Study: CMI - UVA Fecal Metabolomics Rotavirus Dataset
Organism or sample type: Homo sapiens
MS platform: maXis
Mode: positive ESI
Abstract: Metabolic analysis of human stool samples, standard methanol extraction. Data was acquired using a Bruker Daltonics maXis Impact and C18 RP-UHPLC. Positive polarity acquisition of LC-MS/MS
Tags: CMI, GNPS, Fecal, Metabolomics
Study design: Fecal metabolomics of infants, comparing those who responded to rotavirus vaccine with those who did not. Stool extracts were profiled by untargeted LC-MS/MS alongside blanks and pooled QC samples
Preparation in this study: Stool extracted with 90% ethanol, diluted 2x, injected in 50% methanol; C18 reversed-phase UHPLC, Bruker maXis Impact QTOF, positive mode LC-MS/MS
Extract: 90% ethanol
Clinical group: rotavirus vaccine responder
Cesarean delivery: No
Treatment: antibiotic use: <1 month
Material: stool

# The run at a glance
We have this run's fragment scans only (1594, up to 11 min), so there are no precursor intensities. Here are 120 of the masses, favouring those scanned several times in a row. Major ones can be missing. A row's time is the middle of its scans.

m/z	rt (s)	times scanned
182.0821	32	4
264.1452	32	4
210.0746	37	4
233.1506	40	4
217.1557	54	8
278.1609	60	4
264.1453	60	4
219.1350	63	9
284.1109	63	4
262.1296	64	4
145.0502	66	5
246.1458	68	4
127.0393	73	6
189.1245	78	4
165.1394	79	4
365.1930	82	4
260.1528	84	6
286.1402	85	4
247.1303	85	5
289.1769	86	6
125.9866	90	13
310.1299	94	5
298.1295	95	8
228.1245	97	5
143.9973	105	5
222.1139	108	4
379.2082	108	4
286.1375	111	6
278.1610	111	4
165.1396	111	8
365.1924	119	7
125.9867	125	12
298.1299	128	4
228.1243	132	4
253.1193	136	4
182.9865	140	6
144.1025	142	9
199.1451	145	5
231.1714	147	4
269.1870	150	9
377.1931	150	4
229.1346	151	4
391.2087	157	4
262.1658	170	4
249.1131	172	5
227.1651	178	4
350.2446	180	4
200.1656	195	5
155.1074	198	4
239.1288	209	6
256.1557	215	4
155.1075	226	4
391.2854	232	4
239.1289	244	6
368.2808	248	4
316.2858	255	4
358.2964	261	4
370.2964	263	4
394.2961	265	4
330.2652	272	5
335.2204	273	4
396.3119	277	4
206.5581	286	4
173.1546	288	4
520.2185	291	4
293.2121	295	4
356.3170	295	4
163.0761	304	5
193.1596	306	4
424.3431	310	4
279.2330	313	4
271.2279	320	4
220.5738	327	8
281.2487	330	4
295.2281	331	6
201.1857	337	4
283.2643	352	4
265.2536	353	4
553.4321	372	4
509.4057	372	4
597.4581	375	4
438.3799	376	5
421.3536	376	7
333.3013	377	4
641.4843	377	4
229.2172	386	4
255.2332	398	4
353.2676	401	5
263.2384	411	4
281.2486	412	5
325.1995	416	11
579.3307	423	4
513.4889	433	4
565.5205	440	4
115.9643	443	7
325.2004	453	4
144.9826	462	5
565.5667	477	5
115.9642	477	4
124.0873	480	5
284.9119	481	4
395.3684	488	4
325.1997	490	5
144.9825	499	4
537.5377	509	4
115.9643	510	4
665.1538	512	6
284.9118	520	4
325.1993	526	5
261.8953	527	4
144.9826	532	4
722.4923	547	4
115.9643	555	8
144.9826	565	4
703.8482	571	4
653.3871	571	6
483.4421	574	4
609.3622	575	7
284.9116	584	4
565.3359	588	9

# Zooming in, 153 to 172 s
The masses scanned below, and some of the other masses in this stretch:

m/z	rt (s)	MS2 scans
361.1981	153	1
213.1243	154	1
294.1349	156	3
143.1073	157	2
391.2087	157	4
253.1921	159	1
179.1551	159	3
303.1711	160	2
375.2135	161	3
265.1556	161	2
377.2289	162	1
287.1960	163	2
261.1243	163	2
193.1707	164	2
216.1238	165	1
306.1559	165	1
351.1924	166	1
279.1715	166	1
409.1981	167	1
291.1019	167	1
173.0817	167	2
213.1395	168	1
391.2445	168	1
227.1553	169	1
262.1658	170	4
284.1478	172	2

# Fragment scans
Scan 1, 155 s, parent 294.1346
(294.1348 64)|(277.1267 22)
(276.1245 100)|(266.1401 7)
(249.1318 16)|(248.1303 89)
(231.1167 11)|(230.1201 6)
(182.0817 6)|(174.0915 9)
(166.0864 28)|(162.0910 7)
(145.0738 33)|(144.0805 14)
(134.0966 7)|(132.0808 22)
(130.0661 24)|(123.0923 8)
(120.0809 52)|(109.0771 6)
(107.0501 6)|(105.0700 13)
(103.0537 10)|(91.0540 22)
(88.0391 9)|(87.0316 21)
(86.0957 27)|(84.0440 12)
The ion is C15H20NO5+. Confidence 0.99.
Annotated peaks:
  84.0440 C4H6NO+
  86.0957 C5H12N+
  88.0391 C3H6NO2+
  91.0540 C7H7+
  103.0537 C8H7+
  105.0700 C8H9+
  107.0501 C7H7O+
  120.0809 C8H10N+
  130.0661 C9H8N+
  132.0808 C9H10N+
  134.0966 C9H12N+
  144.0805 C10H10N+
  162.0910 C10H12NO+
  166.0864 C9H12NO2+
  174.0915 C11H12NO+
  182.0817 C9H12NO3+
  266.1401 C14H20NO4+ (CO lost)
  276.1245 C15H18NO4+ (H2O lost)
  294.1348 C15H20NO5+ precursor

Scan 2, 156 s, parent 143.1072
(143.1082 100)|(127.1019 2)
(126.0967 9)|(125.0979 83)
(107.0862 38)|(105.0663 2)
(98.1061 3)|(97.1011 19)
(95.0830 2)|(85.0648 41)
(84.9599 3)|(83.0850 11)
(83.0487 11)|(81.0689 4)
The ion is C8H15O2+. A better scan would help confirm this. Confidence 0.98.
Annotated peaks:
  83.0487 C5H7O+ (C3H8O lost)
  83.0850 C6H11+ (C2H4O2 lost)
  85.0648 C5H9O+ (C3H6O lost)
  97.1011 C7H13+ (CH2O2 lost)
  107.0862 C8H11+ (2 H2O lost)
  143.1082 C8H15O2+ precursor

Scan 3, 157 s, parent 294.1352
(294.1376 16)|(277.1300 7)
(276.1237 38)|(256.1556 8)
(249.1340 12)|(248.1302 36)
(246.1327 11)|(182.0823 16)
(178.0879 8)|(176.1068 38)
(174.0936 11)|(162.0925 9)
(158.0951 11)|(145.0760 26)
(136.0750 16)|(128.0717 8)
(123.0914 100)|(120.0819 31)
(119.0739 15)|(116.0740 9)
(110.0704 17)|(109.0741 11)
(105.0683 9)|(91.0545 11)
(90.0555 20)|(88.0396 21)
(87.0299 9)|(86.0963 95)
Tentative composition C15H20NO5+. Confidence 0.59.
Annotated peaks:
  86.0963 C5H12N+
  88.0396 C3H6NO2+
  90.0555 C3H8NO2+
  91.0545 C7H7+
  119.0739 C8H9N+•
  120.0819 C8H10N+
  128.0717 C6H10NO2+
  162.0925 C10H12NO+
  176.1068 C11H14NO+
  182.0823 C9H12NO3+
  276.1237 C15H18NO4+ (H2O lost)
  294.1376 C15H20NO5+ precursor

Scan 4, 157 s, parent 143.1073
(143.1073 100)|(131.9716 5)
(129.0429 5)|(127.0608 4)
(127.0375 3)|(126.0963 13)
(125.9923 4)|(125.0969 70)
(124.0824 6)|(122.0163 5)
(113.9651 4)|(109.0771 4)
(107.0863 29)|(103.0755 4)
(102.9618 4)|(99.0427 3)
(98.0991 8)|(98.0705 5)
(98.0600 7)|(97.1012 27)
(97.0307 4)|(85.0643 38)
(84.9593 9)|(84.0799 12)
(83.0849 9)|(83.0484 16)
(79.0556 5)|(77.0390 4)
Mass differences fit H2O to 125.0969, 2 H2O to 107.0863, CH2O2 to 97.1012, C2H4O2 to 83.0849. Small ions: 125.0969 C8H13O+, 103.0755 C5H11O2+, 97.1012 C7H13+, 83.0849 C6H11+.

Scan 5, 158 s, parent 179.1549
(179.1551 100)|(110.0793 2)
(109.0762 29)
The ion is C11H19N2+. Confidence 1.00.
Annotated peaks:
  109.0762 C6H9N2+ (C5H10 lost)
  179.1551 C11H19N2+ precursor

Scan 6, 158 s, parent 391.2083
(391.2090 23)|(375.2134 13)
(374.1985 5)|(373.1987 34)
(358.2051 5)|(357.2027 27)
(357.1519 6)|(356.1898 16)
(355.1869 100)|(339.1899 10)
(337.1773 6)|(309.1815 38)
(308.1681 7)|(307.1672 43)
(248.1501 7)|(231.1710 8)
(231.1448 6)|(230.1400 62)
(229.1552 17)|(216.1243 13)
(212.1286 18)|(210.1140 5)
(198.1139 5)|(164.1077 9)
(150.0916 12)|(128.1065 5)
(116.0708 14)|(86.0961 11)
Likely formula C17H30N2O8 ([M+H]+, ion C17H31N2O8+). Confidence 0.80.
Annotated peaks:
  86.0961 C5H12N+
  116.0708 C5H10NO2+
  128.1065 C7H14NO+
  150.0916 C9H12NO+
  164.1077 C10H14NO+
  198.1139 C10H16NO3+
  210.1140 C11H16NO3+
  212.1286 C11H18NO3+
  216.1243 C10H18NO4+
  229.1552 C11H21N2O3+
  230.1400 C11H20NO4+
  231.1710 C11H23N2O3+
  248.1501 C11H22NO5+
  307.1672 C16H23N2O4+
  309.1815 C16H25N2O4+
  337.1773 C17H25N2O5+ (3 H2O lost)
  355.1869 C17H27N2O6+ (2 H2O lost)
  373.1987 C17H29N2O7+ (H2O lost)
  391.2090 C17H31N2O8+ precursor

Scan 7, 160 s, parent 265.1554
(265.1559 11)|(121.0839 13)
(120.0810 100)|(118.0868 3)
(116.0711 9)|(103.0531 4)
[M+H]+ of C14H20N2O3; probably Phenylalanylvaline, CC(C)C(NC(=O)C(N)Cc1ccccc1)C(=O)O or a near isomer. Confidence 0.80. Likely class: Carboxylic acids and derivatives.
Annotated peaks:
  116.0711 C5H10NO2+
  120.0810 C8H10N+
  265.1559 C14H21N2O3+ precursor

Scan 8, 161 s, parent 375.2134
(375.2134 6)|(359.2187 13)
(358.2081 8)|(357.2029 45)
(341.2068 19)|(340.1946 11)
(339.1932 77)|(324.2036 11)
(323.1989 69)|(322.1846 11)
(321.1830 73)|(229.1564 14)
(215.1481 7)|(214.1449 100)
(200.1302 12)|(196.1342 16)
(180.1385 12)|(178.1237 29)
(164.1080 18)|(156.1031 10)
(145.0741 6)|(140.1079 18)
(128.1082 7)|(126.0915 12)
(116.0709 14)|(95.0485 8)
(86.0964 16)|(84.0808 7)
Likely formula C17H30N2O7 ([M+H]+, ion C17H31N2O7+). Confidence 0.80.
Annotated peaks:
  84.0808 C5H10N+
  86.0964 C5H12N+
  95.0485 C6H7O+
  116.0709 C5H10NO2+
  126.0915 C7H12NO+
  128.1082 C7H14NO+
  140.1079 C8H14NO+
  156.1031 C8H14NO2+
  164.1080 C10H14NO+
  178.1237 C11H16NO+
  180.1385 C11H18NO+
  196.1342 C11H18NO2+
  214.1449 C11H20NO3+
  321.1830 C17H25N2O4+ (3 H2O lost)
  339.1932 C17H27N2O5+ (2 H2O lost)
  357.2029 C17H29N2O6+ (H2O lost)
  375.2134 C17H31N2O7+ precursor

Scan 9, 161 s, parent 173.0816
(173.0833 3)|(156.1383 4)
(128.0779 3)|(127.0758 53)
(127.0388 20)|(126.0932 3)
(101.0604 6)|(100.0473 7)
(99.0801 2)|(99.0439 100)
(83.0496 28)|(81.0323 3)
Likely formula C8H12O4 ([M+H]+, ion C8H13O4+). Confidence 0.93.
Annotated peaks:
  83.0496 C5H7O+ (C3H6O3 lost)
  99.0439 C5H7O2+ (C3H6O2 lost)
  101.0604 C5H9O2+ (C3H4O2 lost)
  127.0388 C6H7O3+ (C2H6O lost)
  127.0758 C7H11O2+ (CH2O2 lost)
  173.0833 C8H13O4+ precursor

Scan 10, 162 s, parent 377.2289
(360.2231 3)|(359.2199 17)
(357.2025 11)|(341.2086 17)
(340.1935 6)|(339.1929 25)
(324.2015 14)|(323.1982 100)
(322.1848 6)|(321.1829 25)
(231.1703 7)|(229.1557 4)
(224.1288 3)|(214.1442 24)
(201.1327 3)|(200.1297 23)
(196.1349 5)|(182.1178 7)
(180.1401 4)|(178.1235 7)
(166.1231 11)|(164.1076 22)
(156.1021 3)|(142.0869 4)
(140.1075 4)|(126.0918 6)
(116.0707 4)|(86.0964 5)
Likely formula C17H32N2O7 ([M+H]+, ion C17H33N2O7+). Confidence 0.81.
Annotated peaks:
  86.0964 C5H12N+
  116.0707 C5H10NO2+
  126.0918 C7H12NO+
  164.1076 C10H14NO+
  166.1231 C10H16NO+
  178.1235 C11H16NO+
  182.1178 C10H16NO2+
  214.1442 C11H20NO3+
  229.1557 C11H21N2O3+
  231.1703 C11H23N2O3+
  323.1982 C17H27N2O4+ (3 H2O lost)
  341.2086 C17H29N2O5+ (2 H2O lost)
  359.2199 C17H31N2O6+ (H2O lost)

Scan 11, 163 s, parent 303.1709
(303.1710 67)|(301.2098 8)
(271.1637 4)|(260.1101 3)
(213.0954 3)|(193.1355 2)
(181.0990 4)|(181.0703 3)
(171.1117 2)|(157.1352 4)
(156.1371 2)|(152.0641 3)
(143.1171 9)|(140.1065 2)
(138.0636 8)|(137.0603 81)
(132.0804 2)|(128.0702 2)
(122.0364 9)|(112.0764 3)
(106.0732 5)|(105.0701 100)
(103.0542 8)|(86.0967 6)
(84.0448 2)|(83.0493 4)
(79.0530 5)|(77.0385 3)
Likely formula C17H22N2O3 ([M+H]+, ion C17H23N2O3+). Confidence 0.83.
Annotated peaks:
  86.0967 C5H12N+
  103.0542 C8H7+
  105.0701 C8H9+
  137.0603 C8H9O2+
  303.1710 C17H23N2O3+ precursor

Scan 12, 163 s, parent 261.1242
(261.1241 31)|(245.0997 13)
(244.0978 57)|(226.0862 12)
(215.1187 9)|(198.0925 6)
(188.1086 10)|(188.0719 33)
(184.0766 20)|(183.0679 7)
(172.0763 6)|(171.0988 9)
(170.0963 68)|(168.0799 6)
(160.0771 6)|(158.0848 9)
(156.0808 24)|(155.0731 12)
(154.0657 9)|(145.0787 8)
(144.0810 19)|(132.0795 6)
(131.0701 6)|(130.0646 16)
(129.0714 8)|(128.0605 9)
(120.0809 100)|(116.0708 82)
Likely formula C14H16N2O3 ([M+H]+, ion C14H17N2O3+). Confidence 0.95.
Annotated peaks:
  116.0708 C5H10NO2+
  120.0809 C8H10N+
  130.0646 C9H8N+
  144.0810 C10H10N+
  154.0657 C11H8N+
  155.0731 C11H9N+•
  156.0808 C11H10N+
  170.0963 C12H12N+ (C2H5NO3 lost)
  172.0763 C11H10NO+ (C3H7NO2 lost)
  184.0766 C12H10NO+ (C2H7NO2 lost)
  188.0719 C11H10NO2+ (C3H7NO lost)
  198.0925 C13H12NO+ (CH5NO2 lost)
  215.1187 C13H15N2O+ (CH2O2 lost)
  226.0862 C14H12NO2+ (H2O + NH3 lost)
  244.0978 C14H14NO3+ (NH3 lost)
  261.1241 C14H17N2O3+ precursor

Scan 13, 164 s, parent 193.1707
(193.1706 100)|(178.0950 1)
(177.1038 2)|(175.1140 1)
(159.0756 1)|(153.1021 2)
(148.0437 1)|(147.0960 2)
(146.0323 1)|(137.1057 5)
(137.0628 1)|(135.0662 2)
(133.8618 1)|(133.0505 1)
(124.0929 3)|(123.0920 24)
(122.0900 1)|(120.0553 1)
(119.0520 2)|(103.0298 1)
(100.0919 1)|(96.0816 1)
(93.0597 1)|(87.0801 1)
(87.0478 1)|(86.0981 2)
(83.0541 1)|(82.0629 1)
Tentative composition C12H21N2+. Confidence 0.86.
Annotated peaks:
  96.0816 C6H10N+ (C6H11N lost)
  123.0920 C7H11N2+ (C5H10 lost)
  193.1706 C12H21N2+ precursor

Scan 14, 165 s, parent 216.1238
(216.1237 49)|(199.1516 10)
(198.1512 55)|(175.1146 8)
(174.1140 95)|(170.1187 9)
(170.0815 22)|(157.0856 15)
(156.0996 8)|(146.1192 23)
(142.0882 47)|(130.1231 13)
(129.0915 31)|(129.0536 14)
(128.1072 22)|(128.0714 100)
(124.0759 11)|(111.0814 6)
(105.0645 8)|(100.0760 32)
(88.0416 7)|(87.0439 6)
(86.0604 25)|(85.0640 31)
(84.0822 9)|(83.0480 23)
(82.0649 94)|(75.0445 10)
The ion is C10H18NO4+. Confidence 0.99.
Annotated peaks:
  75.0445 C3H7O2+
  82.0649 C5H8N+
  85.0640 C5H9O+
  86.0604 C4H8NO+
  87.0439 C4H7O2+
  100.0760 C5H10NO+
  111.0814 C7H11O+
  124.0759 C7H10NO+ (C3H8O3 lost)
  128.0714 C6H10NO2+ (C4H8O2 lost)
  128.1072 C7H14NO+ (C3H4O3 lost)
  129.0915 C7H13O2+ (C3H5NO2 lost)
  130.1231 C7H16NO+ (C3H2O3 lost)
  157.0856 C8H13O3+ (C2H5NO lost)
  170.0815 C8H12NO3+ (C2H6O lost)
  170.1187 C9H16NO2+ (CH2O2 lost)
  216.1237 C10H18NO4+ precursor

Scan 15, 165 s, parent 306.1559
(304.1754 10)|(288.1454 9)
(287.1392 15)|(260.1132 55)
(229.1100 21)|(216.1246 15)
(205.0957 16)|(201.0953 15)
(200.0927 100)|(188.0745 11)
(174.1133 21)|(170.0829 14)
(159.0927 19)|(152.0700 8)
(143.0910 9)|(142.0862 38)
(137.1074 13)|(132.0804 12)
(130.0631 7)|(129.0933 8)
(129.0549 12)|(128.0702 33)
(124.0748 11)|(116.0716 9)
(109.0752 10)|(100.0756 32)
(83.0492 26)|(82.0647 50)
Likely formula C13H23NO7 ([M+H]+, ion C13H24NO7+). Confidence 0.80.
Annotated peaks:
  82.0647 C5H8N+
  83.0492 C5H7O+
  100.0756 C5H10NO+
  116.0716 C5H10NO2+
  128.0702 C6H10NO2+
  129.0549 C6H9O3+
  132.0804 C9H10N+
  142.0862 C7H12NO2+
  152.0700 C8H10NO2+
  174.1133 C8H16NO3+
  200.0927 C9H14NO4+
  216.1246 C10H18NO4+ (C3H6O3 lost)
  260.1132 C11H18NO6+ (C2H6O lost)
  288.1454 C13H22NO6+ (H2O lost)

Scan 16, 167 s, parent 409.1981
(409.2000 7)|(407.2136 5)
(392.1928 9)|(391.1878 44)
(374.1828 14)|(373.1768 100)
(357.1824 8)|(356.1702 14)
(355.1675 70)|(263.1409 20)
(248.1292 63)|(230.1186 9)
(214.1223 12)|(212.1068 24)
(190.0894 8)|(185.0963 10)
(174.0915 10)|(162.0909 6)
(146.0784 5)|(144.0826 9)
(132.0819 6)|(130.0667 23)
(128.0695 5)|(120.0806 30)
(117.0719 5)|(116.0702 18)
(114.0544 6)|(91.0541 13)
Likely formula C20H28N2O7 ([M+H]+, ion C20H29N2O7+). Confidence 0.87. Likely class: Carboxylic acids and derivatives.
Annotated peaks:
  91.0541 C7H7+
  114.0544 C5H8NO2+
  116.0702 C5H10NO2+
  120.0806 C8H10N+
  132.0819 C9H10N+
  162.0909 C10H12NO+
  174.0915 C11H12NO+
  185.0963 C13H13O+
  212.1068 C14H14NO+
  214.1223 C14H16NO+
  230.1186 C14H16NO2+
  248.1292 C14H18NO3+
  263.1409 C14H19N2O3+
  355.1675 C20H23N2O4+ (3 H2O lost)
  373.1768 C20H25N2O5+ (2 H2O lost)
  391.1878 C20H27N2O6+ (H2O lost)
  409.2000 C20H29N2O7+ precursor

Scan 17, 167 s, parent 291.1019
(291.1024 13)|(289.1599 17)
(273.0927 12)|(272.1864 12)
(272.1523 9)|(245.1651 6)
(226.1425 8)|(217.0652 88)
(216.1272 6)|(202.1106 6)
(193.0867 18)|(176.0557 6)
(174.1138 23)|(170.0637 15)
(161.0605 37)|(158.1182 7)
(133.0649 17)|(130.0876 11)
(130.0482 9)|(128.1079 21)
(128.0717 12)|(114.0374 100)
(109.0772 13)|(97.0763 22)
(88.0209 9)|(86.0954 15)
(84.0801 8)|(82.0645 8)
Candidate ion formulas, none certain: C11H19N2O5S+, score 0.73. If right, neutral C11H18N2O5S, [M+H]+. Under C11H19N2O5S+: assigned product ions: 217.0652 C8H13N2O3S+, 193.0867 C11H13O3+, 176.0557 C6H10NO5+, 174.1138 C8H16NO3+, 170.0637 C8H12NOS+, 161.0605 C10H9O2+, 158.1182 C8H16NO2+, 133.0649 C9H9O+, 128.1079 C7H14NO+, 128.0717 C6H10NO2+, 114.0374 C5H8NS+, 109.0772 C6H9N2+, 97.0763 C5H9N2+, 88.0209 C3H6NS+, 84.0801 C5H10N+, 82.0645 C5H8N+.

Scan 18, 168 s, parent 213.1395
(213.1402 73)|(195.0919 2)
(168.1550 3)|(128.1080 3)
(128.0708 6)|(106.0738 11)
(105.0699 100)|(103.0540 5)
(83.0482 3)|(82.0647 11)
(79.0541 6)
The ion is C14H17N2+. Confidence 0.99.
Candidates for C14H17N2 [M]+, with the chance of each:
  4-methyl-1-[(3-methylphenyl)methyl]pyridin-1-ium-2-amine, Cc1cccc(C[n+]2ccc(C)cc2N)c1 0.13
  3-methyl-1-[(3-methylphenyl)methyl]pyridin-1-ium-2-amine, Cc1cccc(C[n+]2cccc(C)c2N)c1 0.11
  5-methyl-1-[(3-methylphenyl)methyl]pyridin-1-ium-2-amine, Cc1cccc(C[n+]2cc(C)ccc2N)c1 0.07
  none of these 0.69
Annotated peaks:
  79.0541 C6H7+
  82.0647 C5H8N+
  103.0540 C8H7+
  105.0699 C8H9+
  213.1402 C14H17N2+ precursor

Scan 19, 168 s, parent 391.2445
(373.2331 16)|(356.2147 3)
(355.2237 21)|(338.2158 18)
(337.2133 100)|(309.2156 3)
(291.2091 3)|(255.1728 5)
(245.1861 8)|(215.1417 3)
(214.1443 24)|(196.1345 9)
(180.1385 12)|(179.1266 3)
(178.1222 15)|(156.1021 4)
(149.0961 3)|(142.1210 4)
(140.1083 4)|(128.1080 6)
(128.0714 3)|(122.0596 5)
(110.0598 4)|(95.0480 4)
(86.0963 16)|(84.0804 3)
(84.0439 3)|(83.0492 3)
Likely formula C18H34N2O7 ([M+H]+, ion C18H35N2O7+). Confidence 0.94.
Annotated peaks:
  86.0963 C5H12N+
  110.0598 C6H8NO+
  122.0596 C7H8NO+
  128.1080 C7H14NO+
  178.1222 C11H16NO+
  180.1385 C11H18NO+
  196.1345 C11H18NO2+
  214.1443 C11H20NO3+
  245.1861 C12H25N2O3+
  337.2133 C18H29N2O4+ (3 H2O lost)
  355.2237 C18H31N2O5+ (2 H2O lost)
  373.2331 C18H33N2O6+ (H2O lost)

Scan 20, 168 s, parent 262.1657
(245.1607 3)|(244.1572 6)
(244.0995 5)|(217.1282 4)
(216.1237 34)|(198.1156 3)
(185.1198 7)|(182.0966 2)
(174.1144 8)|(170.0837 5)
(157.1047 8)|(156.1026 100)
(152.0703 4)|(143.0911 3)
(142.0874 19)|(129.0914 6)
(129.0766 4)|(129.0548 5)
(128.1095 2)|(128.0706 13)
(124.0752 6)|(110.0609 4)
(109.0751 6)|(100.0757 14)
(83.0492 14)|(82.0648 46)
Likely formula C12H23NO5 ([M+H]+, ion C12H24NO5+). Confidence 0.99. Likely class: Carboxylic acids and derivatives.
Annotated peaks:
  82.0648 C5H8N+
  83.0492 C5H7O+
  100.0757 C5H10NO+
  110.0609 C6H8NO+
  124.0752 C7H10NO+
  128.0706 C6H10NO2+
  129.0548 C6H9O3+
  129.0914 C7H13O2+
  142.0874 C7H12NO2+
  156.1026 C8H14NO2+
  216.1237 C10H18NO4+ (C2H6O lost)

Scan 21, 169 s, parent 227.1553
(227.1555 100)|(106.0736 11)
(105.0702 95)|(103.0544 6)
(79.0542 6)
The ion is C15H19N2+. Confidence 1.00.
Annotated peaks:
  79.0542 C6H7+
  103.0544 C8H7+
  105.0702 C8H9+
  227.1555 C15H19N2+ precursor

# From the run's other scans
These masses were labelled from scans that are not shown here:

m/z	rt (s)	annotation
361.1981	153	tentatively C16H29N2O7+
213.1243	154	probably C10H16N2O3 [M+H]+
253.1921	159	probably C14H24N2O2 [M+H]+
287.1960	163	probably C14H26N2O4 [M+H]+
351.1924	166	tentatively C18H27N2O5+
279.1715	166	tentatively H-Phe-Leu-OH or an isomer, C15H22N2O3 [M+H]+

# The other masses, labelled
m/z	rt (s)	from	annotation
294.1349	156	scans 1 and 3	C15H20NO5+
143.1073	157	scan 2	probably C8H15O2+
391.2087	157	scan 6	probably C17H30N2O8 [M+H]+
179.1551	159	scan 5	C11H19N2+
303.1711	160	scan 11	probably C17H22N2O3 [M+H]+
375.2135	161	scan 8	probably C17H30N2O7 [M+H]+
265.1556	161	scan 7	likely Phenylalanylvaline or an isomer, C14H20N2O3 [M+H]+
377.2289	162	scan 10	probably C17H32N2O7 [M+H]+
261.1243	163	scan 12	probably C14H16N2O3 [M+H]+
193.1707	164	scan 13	tentatively C12H21N2+
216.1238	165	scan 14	C10H18NO4+
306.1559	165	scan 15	probably C13H23NO7 [M+H]+
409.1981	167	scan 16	probably C20H28N2O7 [M+H]+
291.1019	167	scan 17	no label
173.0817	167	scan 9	probably C8H12O4 [M+H]+
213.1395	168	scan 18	C14H17N2+
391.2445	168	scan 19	probably C18H34N2O7 [M+H]+
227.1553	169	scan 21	C15H19N2+
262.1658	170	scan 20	probably C12H23NO5 [M+H]+
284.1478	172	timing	probably [M+Na]+ of the molecule that gives 262.1658 (C12H23NO5)

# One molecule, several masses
- At 170 s, 2 masses probably come from one molecule, C12H23NO5: 262.1658 [M+H]+ and 284.1478 [M+Na]+.